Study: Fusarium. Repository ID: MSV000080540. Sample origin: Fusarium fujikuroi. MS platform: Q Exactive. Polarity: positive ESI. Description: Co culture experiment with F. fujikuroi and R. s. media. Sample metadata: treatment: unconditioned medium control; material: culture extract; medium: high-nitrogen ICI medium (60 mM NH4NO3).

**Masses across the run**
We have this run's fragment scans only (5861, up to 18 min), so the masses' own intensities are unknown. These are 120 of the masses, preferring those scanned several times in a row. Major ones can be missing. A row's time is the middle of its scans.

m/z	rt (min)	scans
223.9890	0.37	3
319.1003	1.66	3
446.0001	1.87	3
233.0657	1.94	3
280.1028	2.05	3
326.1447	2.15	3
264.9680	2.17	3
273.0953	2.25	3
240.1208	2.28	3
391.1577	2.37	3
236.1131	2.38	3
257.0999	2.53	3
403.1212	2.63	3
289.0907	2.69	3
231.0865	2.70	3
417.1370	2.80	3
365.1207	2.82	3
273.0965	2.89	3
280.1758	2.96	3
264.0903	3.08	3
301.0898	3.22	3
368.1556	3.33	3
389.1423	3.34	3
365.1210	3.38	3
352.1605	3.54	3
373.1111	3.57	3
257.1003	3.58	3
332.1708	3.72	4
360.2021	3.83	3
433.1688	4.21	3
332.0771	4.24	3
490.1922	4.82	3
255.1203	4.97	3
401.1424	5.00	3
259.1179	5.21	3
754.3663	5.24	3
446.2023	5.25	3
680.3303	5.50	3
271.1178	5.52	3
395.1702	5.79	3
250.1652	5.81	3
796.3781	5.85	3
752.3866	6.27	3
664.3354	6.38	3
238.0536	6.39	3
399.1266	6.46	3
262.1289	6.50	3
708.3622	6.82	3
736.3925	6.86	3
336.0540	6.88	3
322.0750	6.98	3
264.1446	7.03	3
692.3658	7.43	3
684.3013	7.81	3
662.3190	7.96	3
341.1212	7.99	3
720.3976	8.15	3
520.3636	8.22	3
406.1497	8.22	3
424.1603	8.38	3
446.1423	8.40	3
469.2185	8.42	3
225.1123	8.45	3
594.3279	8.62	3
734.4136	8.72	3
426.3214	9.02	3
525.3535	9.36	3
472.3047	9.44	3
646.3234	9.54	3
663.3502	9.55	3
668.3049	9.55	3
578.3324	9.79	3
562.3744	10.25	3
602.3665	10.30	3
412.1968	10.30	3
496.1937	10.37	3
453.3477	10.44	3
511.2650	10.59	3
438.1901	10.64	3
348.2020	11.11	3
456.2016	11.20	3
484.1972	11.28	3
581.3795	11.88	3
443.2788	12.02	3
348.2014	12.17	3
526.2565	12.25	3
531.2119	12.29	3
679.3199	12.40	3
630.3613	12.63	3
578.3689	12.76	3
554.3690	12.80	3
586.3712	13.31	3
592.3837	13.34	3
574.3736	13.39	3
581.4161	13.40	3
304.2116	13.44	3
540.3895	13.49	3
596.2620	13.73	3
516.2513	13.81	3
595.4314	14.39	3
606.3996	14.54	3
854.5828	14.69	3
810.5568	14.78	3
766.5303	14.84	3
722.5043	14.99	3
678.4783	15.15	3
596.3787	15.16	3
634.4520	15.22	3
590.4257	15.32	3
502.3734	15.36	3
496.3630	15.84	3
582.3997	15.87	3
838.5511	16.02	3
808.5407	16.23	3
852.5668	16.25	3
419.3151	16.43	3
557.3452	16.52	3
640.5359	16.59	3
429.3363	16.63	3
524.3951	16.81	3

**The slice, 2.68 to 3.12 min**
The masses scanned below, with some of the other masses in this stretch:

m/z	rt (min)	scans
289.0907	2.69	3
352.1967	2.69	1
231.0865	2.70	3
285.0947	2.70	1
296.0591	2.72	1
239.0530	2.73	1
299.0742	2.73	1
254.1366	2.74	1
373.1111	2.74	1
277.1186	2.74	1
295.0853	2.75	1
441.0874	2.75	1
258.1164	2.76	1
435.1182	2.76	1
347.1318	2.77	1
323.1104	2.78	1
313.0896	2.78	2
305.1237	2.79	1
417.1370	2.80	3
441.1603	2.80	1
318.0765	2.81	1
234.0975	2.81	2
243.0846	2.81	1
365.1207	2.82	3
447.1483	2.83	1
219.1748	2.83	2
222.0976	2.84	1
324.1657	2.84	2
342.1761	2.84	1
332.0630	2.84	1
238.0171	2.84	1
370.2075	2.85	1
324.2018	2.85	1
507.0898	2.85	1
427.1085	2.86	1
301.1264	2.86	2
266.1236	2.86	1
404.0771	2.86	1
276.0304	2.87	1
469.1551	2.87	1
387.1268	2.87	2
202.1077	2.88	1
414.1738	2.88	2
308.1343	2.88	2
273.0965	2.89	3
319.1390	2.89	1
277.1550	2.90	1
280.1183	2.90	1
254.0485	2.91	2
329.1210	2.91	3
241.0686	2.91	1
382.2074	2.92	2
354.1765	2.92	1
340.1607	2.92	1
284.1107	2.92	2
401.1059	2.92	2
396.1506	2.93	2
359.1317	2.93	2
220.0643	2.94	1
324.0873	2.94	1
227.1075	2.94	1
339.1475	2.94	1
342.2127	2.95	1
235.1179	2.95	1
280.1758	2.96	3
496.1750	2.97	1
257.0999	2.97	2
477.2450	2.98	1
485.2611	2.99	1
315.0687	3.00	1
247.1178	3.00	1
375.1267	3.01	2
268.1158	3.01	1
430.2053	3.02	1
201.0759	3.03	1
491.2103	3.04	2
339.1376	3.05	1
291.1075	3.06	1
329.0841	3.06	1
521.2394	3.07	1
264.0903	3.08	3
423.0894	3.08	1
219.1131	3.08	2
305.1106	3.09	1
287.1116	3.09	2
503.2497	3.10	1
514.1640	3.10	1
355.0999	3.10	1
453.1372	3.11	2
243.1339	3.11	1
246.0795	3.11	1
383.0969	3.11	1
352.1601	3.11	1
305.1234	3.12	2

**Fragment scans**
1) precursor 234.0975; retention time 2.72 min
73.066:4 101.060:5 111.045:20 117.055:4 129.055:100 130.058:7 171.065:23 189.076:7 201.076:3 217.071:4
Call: Likely formula C9H12O6 ([M+NH4]+, ion C9H16NO6+).
Peak assignments:
- 189.076 C8H13O5+
- 171.065 C8H11O4+
- 129.055 C6H9O3+
- 117.055 C5H9O3+
- 111.045 C6H7O2+
- 101.060 C5H9O2+
- 73.066 C4H9O+

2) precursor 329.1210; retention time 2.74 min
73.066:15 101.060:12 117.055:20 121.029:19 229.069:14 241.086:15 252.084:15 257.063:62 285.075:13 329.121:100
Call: Tentative composition C13H22NaO8+.
Peak assignments:
- 329.121 C13H22NaO8+ precursor
- 257.063 C9H14NaO7+
- 229.069 C8H14NaO6+
- 121.029 C7H5O2+
- 117.055 C5H9O3+
- 101.060 C5H9O2+
- 73.066 C4H9O+

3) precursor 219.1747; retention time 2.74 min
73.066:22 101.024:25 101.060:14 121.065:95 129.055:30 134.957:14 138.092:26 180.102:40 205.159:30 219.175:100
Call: Tentative composition C15H23O+. A better scan would help confirm this.

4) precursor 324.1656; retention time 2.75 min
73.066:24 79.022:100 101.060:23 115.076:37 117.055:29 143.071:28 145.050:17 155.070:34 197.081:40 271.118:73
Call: Likely formula C13H22O8 ([M+NH4]+, ion C13H26NO8+). A better scan would help confirm this.
Peak assignments:
- 271.118 C13H19O6+
- 197.081 C10H13O4+
- 155.070 C8H11O3+
- 145.050 C6H9O4+
- 117.055 C5H9O3+
- 115.076 C6H11O2+
- 101.060 C5H9O2+
- 73.066 C4H9O+

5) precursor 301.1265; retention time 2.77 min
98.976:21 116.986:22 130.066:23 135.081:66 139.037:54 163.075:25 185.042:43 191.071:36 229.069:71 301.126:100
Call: Tentative composition C12H22NaO7+. Another ion of the same compound would help confirm this.
Peak assignments:
- 301.126 C12H22NaO7+ precursor
- 229.069 C8H14NaO6+
- 191.071 C11H11O3+
- 185.042 C6H10NaO5+
- 163.075 C10H11O2+
- 139.037 C5H8NaO3+
- 135.081 C9H11O+

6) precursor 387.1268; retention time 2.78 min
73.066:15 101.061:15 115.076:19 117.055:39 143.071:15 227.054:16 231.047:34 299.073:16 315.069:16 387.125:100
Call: Low-mass fragments fit 117.055 C5H9O3+, 115.076 C6H11O2+, 101.061 C5H9O2+, 73.066 C4H9O+.

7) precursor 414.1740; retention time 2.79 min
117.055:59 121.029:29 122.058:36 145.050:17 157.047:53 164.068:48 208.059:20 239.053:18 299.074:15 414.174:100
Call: Low-mass fragments fit 117.055 C5H9O3+. Ranked ion formulas (unconfirmed): C17H29NNaO9+ 0.18.

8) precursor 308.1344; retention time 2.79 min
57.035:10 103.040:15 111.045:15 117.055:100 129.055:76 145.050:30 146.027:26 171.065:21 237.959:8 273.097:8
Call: Likely formula C12H18O8 ([M+NH4]+, ion C12H22NO8+).
Peak assignments:
- 273.097 C12H17O7+
- 171.065 C8H11O4+
- 145.050 C6H9O4+
- 129.055 C6H9O3+
- 117.055 C5H9O3+
- 111.045 C6H7O2+
- 103.040 C4H7O3+
- 57.035 C3H5O+

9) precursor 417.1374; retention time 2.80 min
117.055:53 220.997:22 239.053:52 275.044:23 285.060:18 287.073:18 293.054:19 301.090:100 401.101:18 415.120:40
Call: Low-mass fragments fit 117.055 C5H9O3+.

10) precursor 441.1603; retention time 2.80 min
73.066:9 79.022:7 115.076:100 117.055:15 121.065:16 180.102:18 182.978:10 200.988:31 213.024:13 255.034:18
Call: Mass differences fit C12H20O10 to 117.055. Low-mass fragments fit 121.065 C8H9O+, 117.055 C5H9O3+, 115.076 C6H11O2+.

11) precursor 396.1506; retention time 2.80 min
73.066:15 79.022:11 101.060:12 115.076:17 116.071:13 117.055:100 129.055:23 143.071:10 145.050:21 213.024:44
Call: Low-mass fragments fit 129.055 C6H9O3+, 117.055 C5H9O3+, 116.071 C5H10NO2+, 115.076 C6H11O2+, 101.060 C5H9O2+.

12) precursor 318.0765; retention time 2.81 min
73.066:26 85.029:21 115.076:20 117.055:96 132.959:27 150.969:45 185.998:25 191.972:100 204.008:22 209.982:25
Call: Low-mass fragments fit 117.055 C5H9O3+, 115.076 C6H11O2+, 85.029 C4H5O2+, 73.066 C4H9O+.

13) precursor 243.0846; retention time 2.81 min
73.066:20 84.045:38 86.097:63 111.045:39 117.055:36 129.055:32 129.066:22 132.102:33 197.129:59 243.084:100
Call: Low-mass fragments fit 129.055 C6H9O3+, 117.055 C5H9O3+, 84.045 C4H6NO+, 73.066 C4H9O+.

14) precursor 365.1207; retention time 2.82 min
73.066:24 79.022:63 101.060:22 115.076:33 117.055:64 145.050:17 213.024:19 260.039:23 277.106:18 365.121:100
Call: Low-mass fragments fit 117.055 C5H9O3+, 115.076 C6H11O2+, 101.060 C5H9O2+, 73.066 C4H9O+.

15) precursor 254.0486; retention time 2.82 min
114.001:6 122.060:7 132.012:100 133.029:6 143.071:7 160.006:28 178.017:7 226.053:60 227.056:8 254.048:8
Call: Tentative composition C11H12NO4S+.
Peak assignments:
- 254.048 C11H12NO4S+ precursor
- 226.053 C10H12NO3S+
- 178.017 C5H8NO4S+
- 160.006 C5H6NO3S+
- 133.029 C8H5O2+
- 132.012 C4H6NO2S+
- 122.060 C7H8NO+
- 114.001 C4H4NOS+

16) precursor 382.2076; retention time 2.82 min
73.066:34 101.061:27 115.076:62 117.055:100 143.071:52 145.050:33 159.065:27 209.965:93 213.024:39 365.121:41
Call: Low-mass fragments fit 117.055 C5H9O3+, 115.076 C6H11O2+, 101.061 C5H9O2+.

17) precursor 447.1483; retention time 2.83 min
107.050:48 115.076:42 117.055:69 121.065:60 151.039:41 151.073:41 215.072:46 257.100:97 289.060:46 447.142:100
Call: Low-mass fragments fit 121.065 C8H9O+, 117.055 C5H9O3+, 115.076 C6H11O2+, 107.050 C7H7O+.

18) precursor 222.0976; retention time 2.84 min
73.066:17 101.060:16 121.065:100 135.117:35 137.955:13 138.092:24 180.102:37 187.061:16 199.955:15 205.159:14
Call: Tentative composition C8H16NO6+.

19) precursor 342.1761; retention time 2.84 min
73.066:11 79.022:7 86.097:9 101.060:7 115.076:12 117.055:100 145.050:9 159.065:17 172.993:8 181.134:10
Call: Low-mass fragments fit 117.055 C5H9O3+, 115.076 C6H11O2+, 101.060 C5H9O2+, 86.097 C5H12N+, 73.066 C4H9O+. Ranked ion formulas (unconfirmed): C13H28NO9+ 0.30.

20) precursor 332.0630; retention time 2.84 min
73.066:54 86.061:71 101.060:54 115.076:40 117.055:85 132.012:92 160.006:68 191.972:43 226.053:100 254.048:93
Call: Low-mass fragments fit 117.055 C5H9O3+, 115.076 C6H11O2+, 101.060 C5H9O2+, 86.061 C4H8NO+.

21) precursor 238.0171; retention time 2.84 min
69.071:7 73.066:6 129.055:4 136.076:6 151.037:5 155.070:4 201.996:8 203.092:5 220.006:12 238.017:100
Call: Mass differences fit H2O to 220.006, 2 H2O to 201.996.

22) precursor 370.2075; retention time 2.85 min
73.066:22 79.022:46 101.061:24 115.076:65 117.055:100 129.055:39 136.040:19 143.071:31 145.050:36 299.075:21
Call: Low-mass fragments fit 129.055 C6H9O3+, 117.055 C5H9O3+, 115.076 C6H11O2+, 101.061 C5H9O2+.

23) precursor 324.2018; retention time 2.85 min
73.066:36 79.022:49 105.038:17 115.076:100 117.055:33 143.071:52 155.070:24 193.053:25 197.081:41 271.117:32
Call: Tentative composition C14H30NO7+. This spectrum alone may not be enough to confirm it.
Possible structures for C14H26O7 [M+NH4]+ (probability):
- 0.09 6-[2-[2-(2-ethoxyethoxy)ethoxy]ethoxy]-6-oxohexanoic acid, CCOCCOCCOCCOC(=O)CCCCC(=O)O
- 0.03 CCOC(=O)CCCCC(=O)OCCOCCOCCO (in silico)
- 0.88 something else
Peak assignments:
- 155.070 C8H11O3+
- 117.055 C5H9O3+
- 115.076 C6H11O2+
- 73.066 C4H9O+

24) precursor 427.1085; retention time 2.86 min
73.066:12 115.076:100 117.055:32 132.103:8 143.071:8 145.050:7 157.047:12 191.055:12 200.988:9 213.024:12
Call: Low-mass fragments fit 132.103 C6H14NO2+, 117.055 C5H9O3+, 115.076 C6H11O2+, 73.066 C4H9O+.

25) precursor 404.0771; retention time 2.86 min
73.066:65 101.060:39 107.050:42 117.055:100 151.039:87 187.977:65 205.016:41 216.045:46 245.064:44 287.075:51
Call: Probably not a sample metabolite as such: iron adduct ion, FeC16H23NO6Na+. A better scan would help confirm this.

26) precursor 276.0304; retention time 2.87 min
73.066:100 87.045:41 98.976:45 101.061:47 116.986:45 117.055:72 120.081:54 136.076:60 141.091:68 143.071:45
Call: Low-mass fragments fit 117.055 C5H9O3+, 101.061 C5H9O2+, 87.045 C4H7O2+.

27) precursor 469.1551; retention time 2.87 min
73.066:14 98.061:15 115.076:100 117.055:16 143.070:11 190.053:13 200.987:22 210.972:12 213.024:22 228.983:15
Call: Low-mass fragments fit 117.055 C5H9O3+, 115.076 C6H11O2+, 98.061 C5H8NO+. Ranked ion formulas (unconfirmed): C19H25N4O10+ 0.09.

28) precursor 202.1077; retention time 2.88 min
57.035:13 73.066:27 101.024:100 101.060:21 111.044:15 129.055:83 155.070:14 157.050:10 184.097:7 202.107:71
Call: Tentative composition C9H16NO4+. May be an in-source fragment.
Peak assignments:
- 202.107 C9H16NO4+ precursor
- 184.097 C9H14NO3+
- 157.050 C7H9O4+
- 155.070 C8H11O3+
- 129.055 C6H9O3+
- 111.044 C6H7O2+
- 101.060 C5H9O2+
- 101.024 C4H5O3+
- 73.066 C4H9O+
- 57.035 C3H5O+

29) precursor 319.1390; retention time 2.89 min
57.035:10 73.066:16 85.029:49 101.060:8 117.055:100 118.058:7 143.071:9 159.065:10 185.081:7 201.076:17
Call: Tentative composition C14H23O8+.
Peak assignments:
- 201.076 C9H13O5+
- 185.081 C9H13O4+
- 159.065 C7H11O4+
- 117.055 C5H9O3+
- 101.060 C5H9O2+
- 85.029 C4H5O2+
- 73.066 C4H9O+
- 57.035 C3H5O+

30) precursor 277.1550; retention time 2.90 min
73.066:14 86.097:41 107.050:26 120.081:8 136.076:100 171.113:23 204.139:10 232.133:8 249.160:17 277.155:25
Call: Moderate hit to Cyclo(Tyr-Leu), CC(C)CC1NC(=O)C(Cc2ccc(O)cc2)NC1=O; C15H20N2O3 as [M+H]+. The formula is firmer than the structure. (Organic acids and derivatives > Carboxylic acids and derivatives).
Peak assignments:
- 277.155 C15H21N2O3+ precursor
- 249.160 C14H21N2O2+
- 232.133 C14H18NO2+
- 171.113 C8H15N2O2+
- 136.076 C8H10NO+
- 107.050 C7H7O+
- 86.097 C5H12N+

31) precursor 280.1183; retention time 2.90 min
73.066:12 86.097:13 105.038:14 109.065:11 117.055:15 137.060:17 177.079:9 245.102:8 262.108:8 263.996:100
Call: Low-mass fragments fit 117.055 C5H9O3+, 109.065 C7H9O+, 86.097 C5H12N+.

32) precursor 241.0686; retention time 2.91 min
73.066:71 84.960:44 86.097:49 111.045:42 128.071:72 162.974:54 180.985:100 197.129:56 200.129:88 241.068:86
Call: Low-mass fragments fit 111.045 C6H7O2+.

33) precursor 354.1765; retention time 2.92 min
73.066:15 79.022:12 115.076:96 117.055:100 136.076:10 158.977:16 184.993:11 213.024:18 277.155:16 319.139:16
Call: Low-mass fragments fit 136.076 C8H10NO+, 117.055 C5H9O3+, 115.076 C6H11O2+. Ranked ion formulas (unconfirmed): C14H28NO9+ 0.41.

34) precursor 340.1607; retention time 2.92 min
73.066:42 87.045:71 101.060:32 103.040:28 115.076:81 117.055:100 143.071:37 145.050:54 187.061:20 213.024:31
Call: Low-mass fragments fit 117.055 C5H9O3+, 115.076 C6H11O2+, 103.040 C4H7O3+, 101.060 C5H9O2+, 87.045 C4H7O2+. Ranked ion formulas (unconfirmed): C13H26NO9+ 0.44.

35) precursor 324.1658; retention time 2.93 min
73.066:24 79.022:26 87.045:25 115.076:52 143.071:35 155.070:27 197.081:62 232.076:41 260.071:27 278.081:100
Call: Low-mass fragments fit 115.076 C6H11O2+, 87.045 C4H7O2+.

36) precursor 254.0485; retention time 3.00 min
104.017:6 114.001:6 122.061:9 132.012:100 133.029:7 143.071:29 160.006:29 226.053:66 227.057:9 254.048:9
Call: Tentative composition C11H12NO4S+.
Peak assignments:
- 254.048 C11H12NO4S+ precursor
- 226.053 C10H12NO3S+
- 160.006 C5H6NO3S+
- 133.029 C8H5O2+
- 132.012 C4H6NO2S+
- 122.061 C7H8NO+
- 114.001 C4H4NOS+
- 104.017 C3H6NOS+

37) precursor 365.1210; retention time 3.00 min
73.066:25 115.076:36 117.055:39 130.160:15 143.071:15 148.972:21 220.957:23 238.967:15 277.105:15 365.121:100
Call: Tentative composition C16H22NaO8+. A better scan would help confirm this.
Peak assignments:
- 365.121 C16H22NaO8+ precursor
- 277.105 C13H18NaO5+
- 117.055 C5H9O3+
- 115.076 C6H11O2+
- 73.066 C4H9O+

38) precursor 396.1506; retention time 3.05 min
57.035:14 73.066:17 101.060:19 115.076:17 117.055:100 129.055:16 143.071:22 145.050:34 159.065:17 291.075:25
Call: Low-mass fragments fit 129.055 C6H9O3+, 117.055 C5H9O3+, 115.076 C6H11O2+, 101.060 C5H9O2+.

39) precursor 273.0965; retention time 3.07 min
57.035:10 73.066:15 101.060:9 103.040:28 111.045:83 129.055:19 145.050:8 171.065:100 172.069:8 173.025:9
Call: This mass peaks at the same time as that of scan 8, and together they fit one molecule, C12H18O8, as [M+NH4]+ there and [M+H-H2O]+ here. The ion is then C12H17O7+.
Peak assignments:
- 171.065 C8H11O4+
- 145.050 C6H9O4+
- 129.055 C6H9O3+
- 111.045 C6H7O2+
- 103.040 C4H7O3+
- 101.060 C5H9O2+
- 73.066 C4H9O+
- 57.035 C3H5O+

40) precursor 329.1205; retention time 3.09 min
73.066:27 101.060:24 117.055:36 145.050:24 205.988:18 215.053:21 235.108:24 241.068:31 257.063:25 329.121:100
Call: Low-mass fragments fit 117.055 C5H9O3+, 101.060 C5H9O2+.

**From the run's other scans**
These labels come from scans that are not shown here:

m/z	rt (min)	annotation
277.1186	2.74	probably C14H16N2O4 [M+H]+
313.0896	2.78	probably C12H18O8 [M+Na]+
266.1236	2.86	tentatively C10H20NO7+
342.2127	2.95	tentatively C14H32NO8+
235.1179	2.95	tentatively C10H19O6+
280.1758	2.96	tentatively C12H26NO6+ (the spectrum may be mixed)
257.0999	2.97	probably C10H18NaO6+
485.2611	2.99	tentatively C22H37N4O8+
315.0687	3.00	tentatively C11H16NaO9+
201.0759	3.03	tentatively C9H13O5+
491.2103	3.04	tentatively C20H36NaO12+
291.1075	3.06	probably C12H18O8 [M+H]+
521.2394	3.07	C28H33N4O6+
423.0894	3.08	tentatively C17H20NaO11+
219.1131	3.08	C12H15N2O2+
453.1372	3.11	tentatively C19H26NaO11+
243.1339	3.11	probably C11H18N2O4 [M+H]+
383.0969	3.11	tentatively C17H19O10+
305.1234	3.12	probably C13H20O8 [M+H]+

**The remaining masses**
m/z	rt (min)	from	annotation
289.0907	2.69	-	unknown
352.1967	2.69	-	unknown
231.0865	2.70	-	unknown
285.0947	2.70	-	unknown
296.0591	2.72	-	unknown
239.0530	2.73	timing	probably [M+Na]+ of the molecule that gives 234.0975 (C9H12O6)
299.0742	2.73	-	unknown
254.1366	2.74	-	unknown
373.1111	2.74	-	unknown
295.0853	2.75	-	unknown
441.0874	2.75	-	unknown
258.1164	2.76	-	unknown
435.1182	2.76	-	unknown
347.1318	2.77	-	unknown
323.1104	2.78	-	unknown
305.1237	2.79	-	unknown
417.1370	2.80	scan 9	unknown
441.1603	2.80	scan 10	unknown
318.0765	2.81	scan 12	unknown
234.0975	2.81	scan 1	probably C9H12O6 [M+NH4]+
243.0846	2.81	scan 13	unknown
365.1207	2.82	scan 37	tentatively C16H22NaO8+
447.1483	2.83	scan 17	unknown
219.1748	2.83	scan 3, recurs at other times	tentatively C15H23O+ (perhaps background, or a peak's tail)
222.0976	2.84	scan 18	tentatively C8H16NO6+
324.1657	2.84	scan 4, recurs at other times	probably C13H22O8 [M+NH4]+ (perhaps background, or a peak's tail)
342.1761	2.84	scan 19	unknown
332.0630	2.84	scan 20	unknown
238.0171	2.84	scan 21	unknown
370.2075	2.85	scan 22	unknown
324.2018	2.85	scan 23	tentatively C14H30NO7+
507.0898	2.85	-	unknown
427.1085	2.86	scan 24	unknown
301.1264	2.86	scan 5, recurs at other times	tentatively C12H22NaO7+ (perhaps background, or a peak's tail)
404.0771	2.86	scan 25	probably an iron adduct ion
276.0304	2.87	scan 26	unknown
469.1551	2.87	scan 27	unknown
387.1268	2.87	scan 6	unknown
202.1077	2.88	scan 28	tentatively C9H16NO4+
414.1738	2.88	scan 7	unknown
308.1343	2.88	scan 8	probably C12H18O8 [M+NH4]+
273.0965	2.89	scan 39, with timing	probably [M+H-H2O]+ of the molecule that gives 308.1343 (C12H18O8)
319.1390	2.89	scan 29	tentatively C14H23O8+
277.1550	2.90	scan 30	tentatively Cyclo(Tyr-Leu) or an isomer, C15H20N2O3 [M+H]+
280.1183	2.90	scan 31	unknown
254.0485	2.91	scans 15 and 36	tentatively C11H12NO4S+
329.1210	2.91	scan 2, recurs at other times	tentatively C13H22NaO8+ (perhaps background, or a peak's tail)
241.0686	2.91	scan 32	unknown
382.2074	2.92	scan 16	unknown
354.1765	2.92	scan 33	unknown
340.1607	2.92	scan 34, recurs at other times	unknown (perhaps background, or a peak's tail)
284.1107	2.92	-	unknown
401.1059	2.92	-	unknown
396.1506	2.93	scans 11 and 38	unknown
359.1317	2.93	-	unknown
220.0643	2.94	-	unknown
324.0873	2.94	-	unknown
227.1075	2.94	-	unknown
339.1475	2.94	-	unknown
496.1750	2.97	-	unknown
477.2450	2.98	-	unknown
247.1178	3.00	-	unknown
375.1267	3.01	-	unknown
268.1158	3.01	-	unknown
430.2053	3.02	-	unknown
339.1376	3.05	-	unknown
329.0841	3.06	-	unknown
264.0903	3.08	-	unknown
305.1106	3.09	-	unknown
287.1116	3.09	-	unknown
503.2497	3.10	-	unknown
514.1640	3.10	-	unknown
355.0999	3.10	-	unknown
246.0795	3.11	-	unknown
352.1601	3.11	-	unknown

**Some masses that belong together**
- At 2.81 min, 2 masses probably come from one molecule, C9H12O6: 234.0975 [M+NH4]+ and 239.0530 [M+Na]+.
- At 2.88 min, 2 masses probably come from one molecule, C12H18O8: 308.1343 [M+NH4]+ and 273.0965 [M+H-H2O]+.